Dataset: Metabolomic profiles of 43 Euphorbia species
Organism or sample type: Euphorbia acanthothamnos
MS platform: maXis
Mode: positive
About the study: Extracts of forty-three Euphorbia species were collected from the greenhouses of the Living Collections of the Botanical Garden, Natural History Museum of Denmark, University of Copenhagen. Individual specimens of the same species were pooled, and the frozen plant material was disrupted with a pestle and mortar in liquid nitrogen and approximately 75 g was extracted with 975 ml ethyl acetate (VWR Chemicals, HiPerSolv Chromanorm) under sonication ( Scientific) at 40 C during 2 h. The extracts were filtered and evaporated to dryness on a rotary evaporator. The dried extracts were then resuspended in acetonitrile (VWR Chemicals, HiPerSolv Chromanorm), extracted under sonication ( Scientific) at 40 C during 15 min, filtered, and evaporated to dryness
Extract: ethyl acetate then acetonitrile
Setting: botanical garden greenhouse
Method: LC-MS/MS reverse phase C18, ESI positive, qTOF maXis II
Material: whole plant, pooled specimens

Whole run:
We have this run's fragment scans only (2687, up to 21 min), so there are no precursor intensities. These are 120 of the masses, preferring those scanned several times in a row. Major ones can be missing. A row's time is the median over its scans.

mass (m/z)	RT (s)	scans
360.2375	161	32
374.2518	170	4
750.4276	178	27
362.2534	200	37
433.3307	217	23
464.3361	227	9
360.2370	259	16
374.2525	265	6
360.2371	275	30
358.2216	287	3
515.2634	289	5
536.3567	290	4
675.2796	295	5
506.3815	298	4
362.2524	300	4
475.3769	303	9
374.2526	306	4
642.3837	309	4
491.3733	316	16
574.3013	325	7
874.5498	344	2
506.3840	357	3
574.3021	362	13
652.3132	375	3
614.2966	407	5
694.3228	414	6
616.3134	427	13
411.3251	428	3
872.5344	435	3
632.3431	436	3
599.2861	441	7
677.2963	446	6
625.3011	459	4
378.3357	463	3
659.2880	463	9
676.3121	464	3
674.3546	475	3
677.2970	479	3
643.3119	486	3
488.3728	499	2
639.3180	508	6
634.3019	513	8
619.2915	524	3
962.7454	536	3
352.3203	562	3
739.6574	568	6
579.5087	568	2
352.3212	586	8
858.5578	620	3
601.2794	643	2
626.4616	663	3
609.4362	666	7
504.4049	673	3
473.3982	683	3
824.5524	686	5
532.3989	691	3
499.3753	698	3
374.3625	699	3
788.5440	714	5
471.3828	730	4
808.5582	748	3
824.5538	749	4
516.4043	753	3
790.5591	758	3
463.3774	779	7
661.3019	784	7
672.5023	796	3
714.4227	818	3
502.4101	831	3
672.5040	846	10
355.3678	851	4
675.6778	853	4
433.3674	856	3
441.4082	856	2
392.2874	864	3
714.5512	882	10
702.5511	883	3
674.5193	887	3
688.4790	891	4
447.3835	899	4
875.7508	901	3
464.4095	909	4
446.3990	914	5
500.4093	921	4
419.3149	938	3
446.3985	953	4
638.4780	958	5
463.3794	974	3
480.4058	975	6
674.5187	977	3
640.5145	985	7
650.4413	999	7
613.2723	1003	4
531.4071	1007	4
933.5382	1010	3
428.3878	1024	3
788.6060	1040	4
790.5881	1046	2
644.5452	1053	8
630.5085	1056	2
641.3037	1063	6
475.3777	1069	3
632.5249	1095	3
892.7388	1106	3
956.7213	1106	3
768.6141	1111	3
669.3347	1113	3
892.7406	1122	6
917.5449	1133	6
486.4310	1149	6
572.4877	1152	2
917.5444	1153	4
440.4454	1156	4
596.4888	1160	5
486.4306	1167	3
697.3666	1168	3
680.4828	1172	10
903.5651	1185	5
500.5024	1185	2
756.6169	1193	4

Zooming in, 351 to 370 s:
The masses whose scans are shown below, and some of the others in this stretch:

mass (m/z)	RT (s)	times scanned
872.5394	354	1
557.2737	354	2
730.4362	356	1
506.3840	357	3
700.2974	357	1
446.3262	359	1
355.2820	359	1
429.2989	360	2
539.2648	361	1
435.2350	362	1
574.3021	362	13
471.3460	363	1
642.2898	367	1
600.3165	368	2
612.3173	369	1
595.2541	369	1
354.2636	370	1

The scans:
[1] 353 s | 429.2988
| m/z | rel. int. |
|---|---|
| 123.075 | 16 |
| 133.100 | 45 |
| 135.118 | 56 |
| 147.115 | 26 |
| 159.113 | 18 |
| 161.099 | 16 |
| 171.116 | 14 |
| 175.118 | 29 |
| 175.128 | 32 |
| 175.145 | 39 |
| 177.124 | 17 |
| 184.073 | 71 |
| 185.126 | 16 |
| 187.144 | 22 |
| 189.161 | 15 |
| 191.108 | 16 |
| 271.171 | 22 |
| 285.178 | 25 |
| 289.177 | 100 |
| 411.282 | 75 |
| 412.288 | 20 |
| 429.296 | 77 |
Small ions: 171.116 C13H15+, 133.100 C10H13+. No confident formula. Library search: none.

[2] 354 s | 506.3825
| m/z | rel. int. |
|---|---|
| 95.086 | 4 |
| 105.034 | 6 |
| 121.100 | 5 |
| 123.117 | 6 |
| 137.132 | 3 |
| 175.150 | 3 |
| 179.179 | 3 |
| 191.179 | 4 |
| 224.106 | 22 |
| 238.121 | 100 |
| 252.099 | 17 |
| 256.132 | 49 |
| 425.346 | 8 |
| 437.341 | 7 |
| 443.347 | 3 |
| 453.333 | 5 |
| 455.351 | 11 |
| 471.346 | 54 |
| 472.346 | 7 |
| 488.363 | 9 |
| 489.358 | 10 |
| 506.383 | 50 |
Ion formula probably C30H52NO5+.
Fragment ions:
  123.117 C9H15+
  224.106 C15H14NO+
  238.121 C16H16NO+
  252.099 C13H16O5+•
  256.132 C16H18NO2+
  453.333 C30H45O3+
  471.346 C30H47O4+
  506.383 C30H52NO5+ precursor

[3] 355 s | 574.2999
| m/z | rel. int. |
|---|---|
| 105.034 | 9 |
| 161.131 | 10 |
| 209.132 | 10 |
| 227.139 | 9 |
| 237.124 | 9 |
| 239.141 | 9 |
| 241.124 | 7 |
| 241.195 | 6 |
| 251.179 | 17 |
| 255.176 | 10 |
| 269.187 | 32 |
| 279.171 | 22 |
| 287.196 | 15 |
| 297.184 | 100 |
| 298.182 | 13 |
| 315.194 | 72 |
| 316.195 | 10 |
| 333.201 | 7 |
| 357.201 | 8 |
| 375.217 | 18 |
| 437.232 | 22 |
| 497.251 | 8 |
Ion formula C31H44NO9+; adduct and structure open.
Fragment ions:
  209.132 C16H17+
  239.141 C17H19O+
  251.179 C19H23+
  297.184 C20H25O2+
  315.194 C20H27O3+
  375.217 C25H29NO2+•
  437.232 C30H31NO2+•
  497.251 C29H37O7+

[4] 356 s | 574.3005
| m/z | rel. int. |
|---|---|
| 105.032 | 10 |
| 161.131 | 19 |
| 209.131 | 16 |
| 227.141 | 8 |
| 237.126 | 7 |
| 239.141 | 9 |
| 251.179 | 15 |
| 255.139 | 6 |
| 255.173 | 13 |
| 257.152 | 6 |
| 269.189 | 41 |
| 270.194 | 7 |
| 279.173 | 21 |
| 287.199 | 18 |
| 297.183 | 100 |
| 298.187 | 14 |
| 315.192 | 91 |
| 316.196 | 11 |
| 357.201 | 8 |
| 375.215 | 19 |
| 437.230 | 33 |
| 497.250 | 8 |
Likely formula C31H40O9 ([M+NH4]+, ion C31H44NO9+).
Fragment ions:
  105.032 C7H5O+
  209.131 C16H17+
  227.141 C16H19O+
  237.126 C17H17O+
  239.141 C17H19O+
  255.173 C18H23O+
  257.152 C17H21O2+
  269.189 C19H25O+
  279.173 C20H23O+
  287.199 C19H27O2+
  297.183 C20H25O2+
  315.192 C20H27O3+
  375.215 C22H31O5+
  437.230 C27H33O5+
  497.250 C29H37O7+

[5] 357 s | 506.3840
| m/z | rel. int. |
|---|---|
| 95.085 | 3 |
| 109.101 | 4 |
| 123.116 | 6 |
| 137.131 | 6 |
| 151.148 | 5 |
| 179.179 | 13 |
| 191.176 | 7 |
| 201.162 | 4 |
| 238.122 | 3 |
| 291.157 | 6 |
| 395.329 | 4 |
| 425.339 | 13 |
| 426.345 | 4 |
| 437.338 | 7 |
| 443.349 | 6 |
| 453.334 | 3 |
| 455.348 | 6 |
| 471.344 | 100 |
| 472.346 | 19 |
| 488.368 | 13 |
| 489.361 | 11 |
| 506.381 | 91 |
Likely formula C30H48O5 ([M+NH4]+, ion C30H52NO5+).
Fragment ions:
  123.116 C9H15+
  137.131 C10H17+
  179.179 C13H23+
  291.157 C17H23O4+
  425.339 C29H45O2+
  443.349 C29H47O3+
  471.344 C30H47O4+
  488.368 C30H50NO4+
  506.381 C30H52NO5+ precursor

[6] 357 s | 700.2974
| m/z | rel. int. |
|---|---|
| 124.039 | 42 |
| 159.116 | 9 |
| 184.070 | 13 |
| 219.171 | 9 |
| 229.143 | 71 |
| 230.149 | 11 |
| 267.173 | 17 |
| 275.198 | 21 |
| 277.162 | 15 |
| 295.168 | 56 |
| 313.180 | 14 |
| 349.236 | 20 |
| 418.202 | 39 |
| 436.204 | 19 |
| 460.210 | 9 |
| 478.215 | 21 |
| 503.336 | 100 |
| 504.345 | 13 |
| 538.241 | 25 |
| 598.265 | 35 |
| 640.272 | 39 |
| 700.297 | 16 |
Tentatively Jatrophane 1, C=C1C(OC(C)=O)CC(OC(=O)c2cccnc2)C(C)(C)C=CC(C)C(=O)C2(OC(C)=O)CC(C)(OC(C)=O)C(OC(C)=O)C2C1OC(C)=O or a related isomer (C36H45NO13, [M+H]+).
Chance of each structure for C36H45NO13 [M+H]+:
  0.40 Jatrophane 1, C=C1C(OC(C)=O)CC(OC(=O)c2cccnc2)C(C)(C)C=CC(C)C(=O)C2(OC(C)=O)CC(C)(OC(C)=O)C(OC(C)=O)C2C1OC(C)=O
  0.60 none of these
Fragment ions:
  124.039 C6H6NO2+
  159.116 C12H15+
  229.143 C12H21O4+
  267.173 C19H23O+
  275.198 C18H27O2+
  277.162 C13H25O6+
  295.168 C20H23O2+
  313.180 C23H23N+•
  349.236 C21H33O4+
  436.204 C23H32O8+•
  460.210 C28H30NO5+
  478.215 C25H34O9+•
  538.241 C30H36NO8+
  640.272 C34H42NO11+
  700.297 C36H46NO13+ precursor

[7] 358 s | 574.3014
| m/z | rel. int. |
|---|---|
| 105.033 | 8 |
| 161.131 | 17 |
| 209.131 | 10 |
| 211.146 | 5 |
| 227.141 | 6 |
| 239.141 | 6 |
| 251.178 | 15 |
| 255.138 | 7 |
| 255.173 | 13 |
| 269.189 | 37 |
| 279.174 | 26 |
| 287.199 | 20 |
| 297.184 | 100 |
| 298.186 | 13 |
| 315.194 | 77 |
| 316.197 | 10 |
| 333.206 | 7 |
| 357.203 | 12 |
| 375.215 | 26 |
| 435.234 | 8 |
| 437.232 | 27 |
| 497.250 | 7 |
Ion formula C31H44NO9+; adduct and structure open.
Fragment ions:
  105.033 C7H5O+
  209.131 C16H17+
  211.146 C16H19+
  227.141 C16H19O+
  239.141 C17H19O+
  251.178 C19H23+
  255.173 C18H23O+
  269.189 C19H25O+
  279.174 C20H23O+
  287.199 C19H27O2+
  297.184 C20H25O2+
  315.194 C20H27O3+
  357.203 C22H29O4+
  375.215 C22H31O5+
  435.234 C24H35O7+
  437.232 C30H31NO2+•
  497.250 C29H37O7+

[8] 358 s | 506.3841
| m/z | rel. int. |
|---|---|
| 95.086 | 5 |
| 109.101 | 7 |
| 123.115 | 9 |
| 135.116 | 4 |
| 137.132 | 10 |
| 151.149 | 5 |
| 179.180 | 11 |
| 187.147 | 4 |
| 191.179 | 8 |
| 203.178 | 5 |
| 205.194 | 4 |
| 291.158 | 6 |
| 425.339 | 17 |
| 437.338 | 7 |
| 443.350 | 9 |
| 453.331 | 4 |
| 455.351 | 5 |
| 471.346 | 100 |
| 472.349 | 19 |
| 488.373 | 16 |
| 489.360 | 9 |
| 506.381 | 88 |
Likely formula C30H48O5 ([M+NH4]+, ion C30H52NO5+).
Fragment ions:
  95.086 C7H11+
  109.101 C8H13+
  123.115 C9H15+
  135.116 C10H15+
  137.132 C10H17+
  187.147 C14H19+
  191.179 C14H23+
  203.178 C15H23+
  205.194 C15H25+
  291.158 C17H23O4+
  425.339 C29H45O2+
  443.350 C29H47O3+
  471.346 C30H47O4+
  506.381 C30H52NO5+ precursor

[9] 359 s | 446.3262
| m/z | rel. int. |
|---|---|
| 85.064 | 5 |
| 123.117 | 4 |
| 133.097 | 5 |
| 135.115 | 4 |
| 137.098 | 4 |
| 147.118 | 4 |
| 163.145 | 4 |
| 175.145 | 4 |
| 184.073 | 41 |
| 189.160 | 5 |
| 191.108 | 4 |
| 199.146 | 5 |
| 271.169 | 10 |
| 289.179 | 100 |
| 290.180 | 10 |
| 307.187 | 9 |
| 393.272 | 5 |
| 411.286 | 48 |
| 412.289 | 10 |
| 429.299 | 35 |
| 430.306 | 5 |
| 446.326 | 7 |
Mass differences fit NH3 to 429.299, H2O + NH3 to 411.286. Candidate ion formulas, none certain: C27H44NO4+, score 0.86. Under C27H44NO4+: fragment formulas: 429.299 C27H41O4+, 411.286 C27H39O3+, 289.179 C18H25O3+, 271.169 C18H23O2+, 199.146 C15H19+, 135.115 C10H15+, 85.064 C5H9O+. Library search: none.

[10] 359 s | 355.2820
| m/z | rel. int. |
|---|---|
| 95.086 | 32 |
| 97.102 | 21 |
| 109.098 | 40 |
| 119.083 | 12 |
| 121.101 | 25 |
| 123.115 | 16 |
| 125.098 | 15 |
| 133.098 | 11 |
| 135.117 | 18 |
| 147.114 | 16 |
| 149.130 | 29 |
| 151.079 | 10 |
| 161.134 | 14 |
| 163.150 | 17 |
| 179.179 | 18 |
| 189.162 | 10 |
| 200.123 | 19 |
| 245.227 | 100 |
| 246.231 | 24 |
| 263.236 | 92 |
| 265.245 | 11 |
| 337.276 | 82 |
No confident formula. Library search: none.

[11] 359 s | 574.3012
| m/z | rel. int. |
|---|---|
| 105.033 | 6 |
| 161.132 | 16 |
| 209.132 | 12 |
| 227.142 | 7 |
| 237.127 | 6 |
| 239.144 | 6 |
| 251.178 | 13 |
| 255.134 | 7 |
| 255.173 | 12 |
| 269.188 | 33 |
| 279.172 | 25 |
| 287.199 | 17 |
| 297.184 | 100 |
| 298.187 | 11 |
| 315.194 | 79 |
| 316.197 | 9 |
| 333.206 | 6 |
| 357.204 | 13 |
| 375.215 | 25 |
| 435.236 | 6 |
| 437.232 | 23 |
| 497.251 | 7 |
Ion formula C31H44NO9+; adduct and structure open.
Fragment ions:
  105.033 C7H5O+
  209.132 C16H17+
  227.142 C16H19O+
  237.127 C17H17O+
  251.178 C19H23+
  255.173 C18H23O+
  269.188 C19H25O+
  279.172 C20H23O+
  287.199 C19H27O2+
  297.184 C20H25O2+
  315.194 C20H27O3+
  357.204 C22H29O4+
  375.215 C22H31O5+
  435.236 C24H35O7+
  437.232 C30H31NO2+•
  497.251 C29H37O7+

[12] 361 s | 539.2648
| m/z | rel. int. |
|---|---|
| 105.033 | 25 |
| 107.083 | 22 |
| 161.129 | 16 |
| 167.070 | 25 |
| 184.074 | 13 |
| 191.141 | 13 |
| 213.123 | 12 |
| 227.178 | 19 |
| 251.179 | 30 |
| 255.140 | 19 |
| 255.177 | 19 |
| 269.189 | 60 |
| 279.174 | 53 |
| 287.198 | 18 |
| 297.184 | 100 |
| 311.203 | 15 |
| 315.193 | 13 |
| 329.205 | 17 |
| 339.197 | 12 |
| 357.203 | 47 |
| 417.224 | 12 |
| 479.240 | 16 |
Elutes with scan 4, and together they fit one molecule, C31H40O9, as [M+NH4]+ there and [M+H-H2O]+ here. So this ion is probably C31H39O8+.
Fragment ions:
  105.033 C7H5O+
  167.070 C9H11O3+
  191.141 C13H19O+
  227.178 C17H23+
  269.189 C19H25O+
  279.174 C20H23O+
  287.198 C19H27O2+
  315.193 C20H27O3+
  357.203 C22H29O4+
  417.224 C24H33O6+
  479.240 C29H35O6+

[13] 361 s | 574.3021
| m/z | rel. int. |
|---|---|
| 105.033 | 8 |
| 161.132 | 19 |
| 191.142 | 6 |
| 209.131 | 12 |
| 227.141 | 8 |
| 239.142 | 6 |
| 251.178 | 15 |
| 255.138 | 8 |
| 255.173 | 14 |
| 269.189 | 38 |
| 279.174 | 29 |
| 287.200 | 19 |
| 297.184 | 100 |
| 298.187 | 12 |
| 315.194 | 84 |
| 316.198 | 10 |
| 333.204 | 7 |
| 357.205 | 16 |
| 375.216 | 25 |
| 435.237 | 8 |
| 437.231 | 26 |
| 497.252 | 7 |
Likely formula C31H40O9 ([M+NH4]+, ion C31H44NO9+).
Fragment ions:
  105.033 C7H5O+
  191.142 C13H19O+
  209.131 C16H17+
  227.141 C16H19O+
  239.142 C17H19O+
  251.178 C19H23+
  255.173 C18H23O+
  269.189 C19H25O+
  279.174 C20H23O+
  297.184 C20H25O2+
  315.194 C20H27O3+
  333.204 C20H29O4+
  357.205 C22H29O4+
  375.216 C22H31O5+
  435.237 C24H35O7+
  437.231 C27H33O5+
  497.252 C29H37O7+

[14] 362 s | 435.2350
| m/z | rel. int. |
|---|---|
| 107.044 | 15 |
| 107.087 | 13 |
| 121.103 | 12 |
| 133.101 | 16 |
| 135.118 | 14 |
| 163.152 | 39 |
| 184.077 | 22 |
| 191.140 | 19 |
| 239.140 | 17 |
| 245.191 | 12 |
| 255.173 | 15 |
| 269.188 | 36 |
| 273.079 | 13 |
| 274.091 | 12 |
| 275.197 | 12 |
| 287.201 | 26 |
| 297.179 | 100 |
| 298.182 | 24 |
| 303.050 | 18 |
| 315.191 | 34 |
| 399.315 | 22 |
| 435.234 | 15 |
Small ions: 133.101 C10H13+. No confident formula. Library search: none.

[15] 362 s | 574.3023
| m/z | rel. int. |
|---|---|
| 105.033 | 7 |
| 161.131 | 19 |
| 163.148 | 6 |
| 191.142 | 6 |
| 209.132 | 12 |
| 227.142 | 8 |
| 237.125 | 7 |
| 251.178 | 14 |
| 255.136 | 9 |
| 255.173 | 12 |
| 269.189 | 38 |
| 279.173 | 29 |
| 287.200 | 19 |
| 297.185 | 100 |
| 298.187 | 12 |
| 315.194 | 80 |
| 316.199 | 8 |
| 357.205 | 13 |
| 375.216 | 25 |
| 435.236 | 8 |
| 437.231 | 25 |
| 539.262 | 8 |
Likely formula C31H40O9 ([M+NH4]+, ion C31H44NO9+).
Fragment ions:
  105.033 C7H5O+
  163.148 C12H19+
  191.142 C13H19O+
  209.132 C16H17+
  227.142 C16H19O+
  237.125 C17H17O+
  251.178 C19H23+
  255.136 C17H19O2+
  255.173 C18H23O+
  269.189 C19H25O+
  279.173 C20H23O+
  315.194 C20H27O3+
  357.205 C22H29O4+
  375.216 C22H31O5+
  435.236 C24H35O7+
  437.231 C27H33O5+
  539.262 C31H39O8+

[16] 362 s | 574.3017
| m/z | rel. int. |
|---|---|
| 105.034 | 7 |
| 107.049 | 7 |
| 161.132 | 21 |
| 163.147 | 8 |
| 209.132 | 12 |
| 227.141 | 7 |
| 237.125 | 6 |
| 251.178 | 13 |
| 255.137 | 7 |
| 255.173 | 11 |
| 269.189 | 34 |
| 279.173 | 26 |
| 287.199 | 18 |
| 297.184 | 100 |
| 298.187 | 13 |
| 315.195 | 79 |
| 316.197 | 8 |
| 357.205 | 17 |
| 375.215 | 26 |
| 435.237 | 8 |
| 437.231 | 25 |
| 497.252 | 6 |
Ion formula C31H44NO9+; adduct and structure open.
Fragment ions:
  105.034 C7H5O+
  107.049 C7H7O+
  163.147 C12H19+
  209.132 C16H17+
  227.141 C16H19O+
  237.125 C17H17O+
  251.178 C19H23+
  255.137 C17H19O2+
  255.173 C18H23O+
  269.189 C19H25O+
  279.173 C20H23O+
  287.199 C19H27O2+
  297.184 C20H25O2+
  315.195 C23H25N+•
  357.205 C22H29O4+
  375.215 C22H31O5+
  437.231 C27H33O5+
  497.252 C29H37O7+

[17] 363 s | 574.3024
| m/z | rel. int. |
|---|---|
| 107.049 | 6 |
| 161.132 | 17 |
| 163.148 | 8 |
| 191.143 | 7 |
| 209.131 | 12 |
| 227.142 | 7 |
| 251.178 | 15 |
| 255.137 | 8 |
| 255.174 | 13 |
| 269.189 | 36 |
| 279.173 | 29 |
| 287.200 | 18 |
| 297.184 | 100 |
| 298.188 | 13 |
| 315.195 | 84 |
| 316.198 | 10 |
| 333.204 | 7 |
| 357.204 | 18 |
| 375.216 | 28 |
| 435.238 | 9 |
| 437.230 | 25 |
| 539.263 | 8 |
Ion formula C31H44NO9+; adduct and structure open.
Fragment ions:
  107.049 C7H7O+
  191.143 C13H19O+
  209.131 C16H17+
  227.142 C16H19O+
  251.178 C19H23+
  255.137 C17H19O2+
  255.174 C18H23O+
  269.189 C19H25O+
  279.173 C20H23O+
  297.184 C20H25O2+
  315.195 C23H25N+•
  333.204 C20H29O4+
  357.204 C22H29O4+
  375.216 C22H31O5+
  437.230 C27H33O5+
  539.263 C31H39O8+

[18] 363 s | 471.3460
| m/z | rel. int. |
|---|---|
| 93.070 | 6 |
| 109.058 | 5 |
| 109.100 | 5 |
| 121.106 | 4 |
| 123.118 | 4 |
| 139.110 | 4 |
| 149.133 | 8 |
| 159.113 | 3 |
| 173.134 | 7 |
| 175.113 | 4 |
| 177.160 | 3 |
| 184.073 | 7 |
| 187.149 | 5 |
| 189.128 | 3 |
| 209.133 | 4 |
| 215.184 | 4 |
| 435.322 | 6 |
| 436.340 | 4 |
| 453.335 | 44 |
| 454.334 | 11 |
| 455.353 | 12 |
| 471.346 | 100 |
Ion formula C30H47O4+; adduct and structure open.
Fragment ions:
  93.070 C7H9+
  109.100 C8H13+
  435.322 C30H43O2+
  453.335 C30H45O3+
  471.346 C30H47O4+ precursor

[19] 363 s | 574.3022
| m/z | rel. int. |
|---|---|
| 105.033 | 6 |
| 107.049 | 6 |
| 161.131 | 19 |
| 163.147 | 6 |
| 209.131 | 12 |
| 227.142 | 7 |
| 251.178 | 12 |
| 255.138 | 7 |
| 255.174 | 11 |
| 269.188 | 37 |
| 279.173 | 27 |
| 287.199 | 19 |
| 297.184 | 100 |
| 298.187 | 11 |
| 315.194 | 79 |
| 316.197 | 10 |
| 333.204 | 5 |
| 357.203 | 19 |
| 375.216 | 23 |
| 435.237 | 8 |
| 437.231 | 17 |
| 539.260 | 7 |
Ion formula C31H44NO9+; adduct and structure open.
Fragment ions:
  105.033 C7H5O+
  107.049 C7H7O+
  163.147 C12H19+
  209.131 C16H17+
  227.142 C16H19O+
  251.178 C19H23+
  255.174 C18H23O+
  269.188 C19H25O+
  279.173 C20H23O+
  287.199 C19H27O2+
  297.184 C20H25O2+
  315.194 C20H27O3+
  333.204 C20H29O4+
  357.203 C22H29O4+
  375.216 C25H29NO2+•
  437.231 C27H33O5+
  539.260 C31H39O8+

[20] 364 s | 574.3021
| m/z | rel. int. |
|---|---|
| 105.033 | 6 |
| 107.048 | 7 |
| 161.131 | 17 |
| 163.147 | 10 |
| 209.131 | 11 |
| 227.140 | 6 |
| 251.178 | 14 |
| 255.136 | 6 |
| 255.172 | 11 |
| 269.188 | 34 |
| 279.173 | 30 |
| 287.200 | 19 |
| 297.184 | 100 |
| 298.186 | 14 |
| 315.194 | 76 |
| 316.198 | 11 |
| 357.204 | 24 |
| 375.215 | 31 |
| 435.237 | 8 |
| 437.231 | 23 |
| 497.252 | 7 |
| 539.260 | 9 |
Likely formula C31H40O9 ([M+NH4]+, ion C31H44NO9+).
Fragment ions:
  105.033 C7H5O+
  107.048 C7H7O+
  163.147 C12H19+
  209.131 C16H17+
  251.178 C19H23+
  255.136 C17H19O2+
  255.172 C18H23O+
  269.188 C19H25O+
  279.173 C20H23O+
  287.200 C19H27O2+
  297.184 C20H25O2+
  315.194 C20H27O3+
  357.204 C22H29O4+
  375.215 C22H31O5+
  435.237 C24H35O7+
  437.231 C27H33O5+
  497.252 C29H37O7+
  539.260 C31H39O8+

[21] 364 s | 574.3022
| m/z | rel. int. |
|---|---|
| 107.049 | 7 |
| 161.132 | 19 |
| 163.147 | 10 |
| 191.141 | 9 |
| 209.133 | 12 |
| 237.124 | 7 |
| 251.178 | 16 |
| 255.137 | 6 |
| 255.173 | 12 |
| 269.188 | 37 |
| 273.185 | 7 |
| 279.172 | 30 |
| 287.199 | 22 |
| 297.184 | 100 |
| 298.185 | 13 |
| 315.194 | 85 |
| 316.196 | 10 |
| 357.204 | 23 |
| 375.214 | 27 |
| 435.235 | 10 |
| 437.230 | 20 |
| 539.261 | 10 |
Likely formula C31H40O9 ([M+NH4]+, ion C31H44NO9+).
Fragment ions:
  107.049 C7H7O+
  163.147 C12H19+
  191.141 C13H19O+
  251.178 C19H23+
  255.137 C17H19O2+
  255.173 C18H23O+
  269.188 C19H25O+
  279.172 C20H23O+
  287.199 C19H27O2+
  297.184 C20H25O2+
  315.194 C20H27O3+
  357.204 C22H29O4+
  375.214 C22H31O5+
  435.235 C24H35O7+
  437.230 C27H33O5+
  539.261 C31H39O8+

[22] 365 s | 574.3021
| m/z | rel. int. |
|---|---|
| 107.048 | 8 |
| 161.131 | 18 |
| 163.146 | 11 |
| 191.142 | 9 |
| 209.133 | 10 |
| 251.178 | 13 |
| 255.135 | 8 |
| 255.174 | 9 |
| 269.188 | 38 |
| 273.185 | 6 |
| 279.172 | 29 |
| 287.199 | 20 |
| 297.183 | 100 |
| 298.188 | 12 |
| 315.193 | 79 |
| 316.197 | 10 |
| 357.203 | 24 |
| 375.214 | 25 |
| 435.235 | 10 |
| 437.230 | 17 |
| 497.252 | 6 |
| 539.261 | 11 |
Likely formula C31H40O9 ([M+NH4]+, ion C31H44NO9+).
Fragment ions:
  107.048 C7H7O+
  191.142 C13H19O+
  251.178 C19H23+
  255.174 C18H23O+
  269.188 C19H25O+
  279.172 C20H23O+
  287.199 C19H27O2+
  297.183 C20H25O2+
  315.193 C20H27O3+
  357.203 C22H29O4+
  375.214 C22H31O5+
  435.235 C24H35O7+
  437.230 C27H33O5+
  497.252 C29H37O7+
  539.261 C31H39O8+

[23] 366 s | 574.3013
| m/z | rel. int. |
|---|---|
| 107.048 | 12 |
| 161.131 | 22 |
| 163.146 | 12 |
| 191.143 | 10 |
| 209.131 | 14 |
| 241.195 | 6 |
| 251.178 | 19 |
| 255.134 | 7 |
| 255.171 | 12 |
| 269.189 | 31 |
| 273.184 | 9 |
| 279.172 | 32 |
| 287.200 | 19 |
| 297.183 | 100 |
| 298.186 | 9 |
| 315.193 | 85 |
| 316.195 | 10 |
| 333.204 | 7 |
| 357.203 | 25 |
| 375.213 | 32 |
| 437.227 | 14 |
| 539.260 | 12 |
Likely formula C31H40O9 ([M+NH4]+, ion C31H44NO9+).
Fragment ions:
  107.048 C7H7O+
  163.146 C12H19+
  191.143 C13H19O+
  209.131 C16H17+
  251.178 C19H23+
  269.189 C19H25O+
  273.184 C18H25O2+
  279.172 C20H23O+
  287.200 C19H27O2+
  297.183 C20H25O2+
  315.193 C20H27O3+
  333.204 C20H29O4+
  357.203 C22H29O4+
  375.213 C22H31O5+
  539.260 C31H39O8+

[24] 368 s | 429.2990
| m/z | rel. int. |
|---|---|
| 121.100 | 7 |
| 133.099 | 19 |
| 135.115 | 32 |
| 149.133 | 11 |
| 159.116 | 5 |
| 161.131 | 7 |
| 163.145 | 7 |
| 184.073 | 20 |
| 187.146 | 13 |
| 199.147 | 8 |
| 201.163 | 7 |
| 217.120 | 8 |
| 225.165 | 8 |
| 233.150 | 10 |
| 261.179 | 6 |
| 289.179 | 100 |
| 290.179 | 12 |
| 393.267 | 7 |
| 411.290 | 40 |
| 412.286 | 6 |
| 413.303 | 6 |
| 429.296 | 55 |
Ion formula C27H41O4+; adduct and structure open.
Fragment ions:
  135.115 C10H15+
  159.116 C12H15+
  187.146 C14H19+
  199.147 C15H19+
  201.163 C15H21+
  217.120 C14H17O2+
  289.179 C18H25O3+
  429.296 C27H41O4+ precursor

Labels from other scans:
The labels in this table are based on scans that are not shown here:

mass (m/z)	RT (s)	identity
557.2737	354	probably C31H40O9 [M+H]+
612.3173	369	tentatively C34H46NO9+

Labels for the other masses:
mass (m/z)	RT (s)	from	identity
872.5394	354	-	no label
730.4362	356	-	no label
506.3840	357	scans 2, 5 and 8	probably C30H48O5 [M+NH4]+
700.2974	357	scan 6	tentatively Jatrophane 1 or an isomer, C36H45NO13 [M+H]+
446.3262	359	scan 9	no label
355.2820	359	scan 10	no label
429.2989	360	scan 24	C27H41O4+
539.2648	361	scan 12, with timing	probably [M+H-H2O]+ of the molecule that gives 574.3021 (C31H40O9)
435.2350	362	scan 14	no label
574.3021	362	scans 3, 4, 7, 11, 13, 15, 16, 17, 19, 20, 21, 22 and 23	probably C31H40O9 [M+NH4]+
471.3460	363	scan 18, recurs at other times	C30H47O4+ (perhaps background, or a peak's tail)
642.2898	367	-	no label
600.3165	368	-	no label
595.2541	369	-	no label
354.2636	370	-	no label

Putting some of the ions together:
- At 362 s, 2 masses probably come from one molecule, C31H40O9: 574.3021 [M+NH4]+ and 539.2648 [M+H-H2O]+.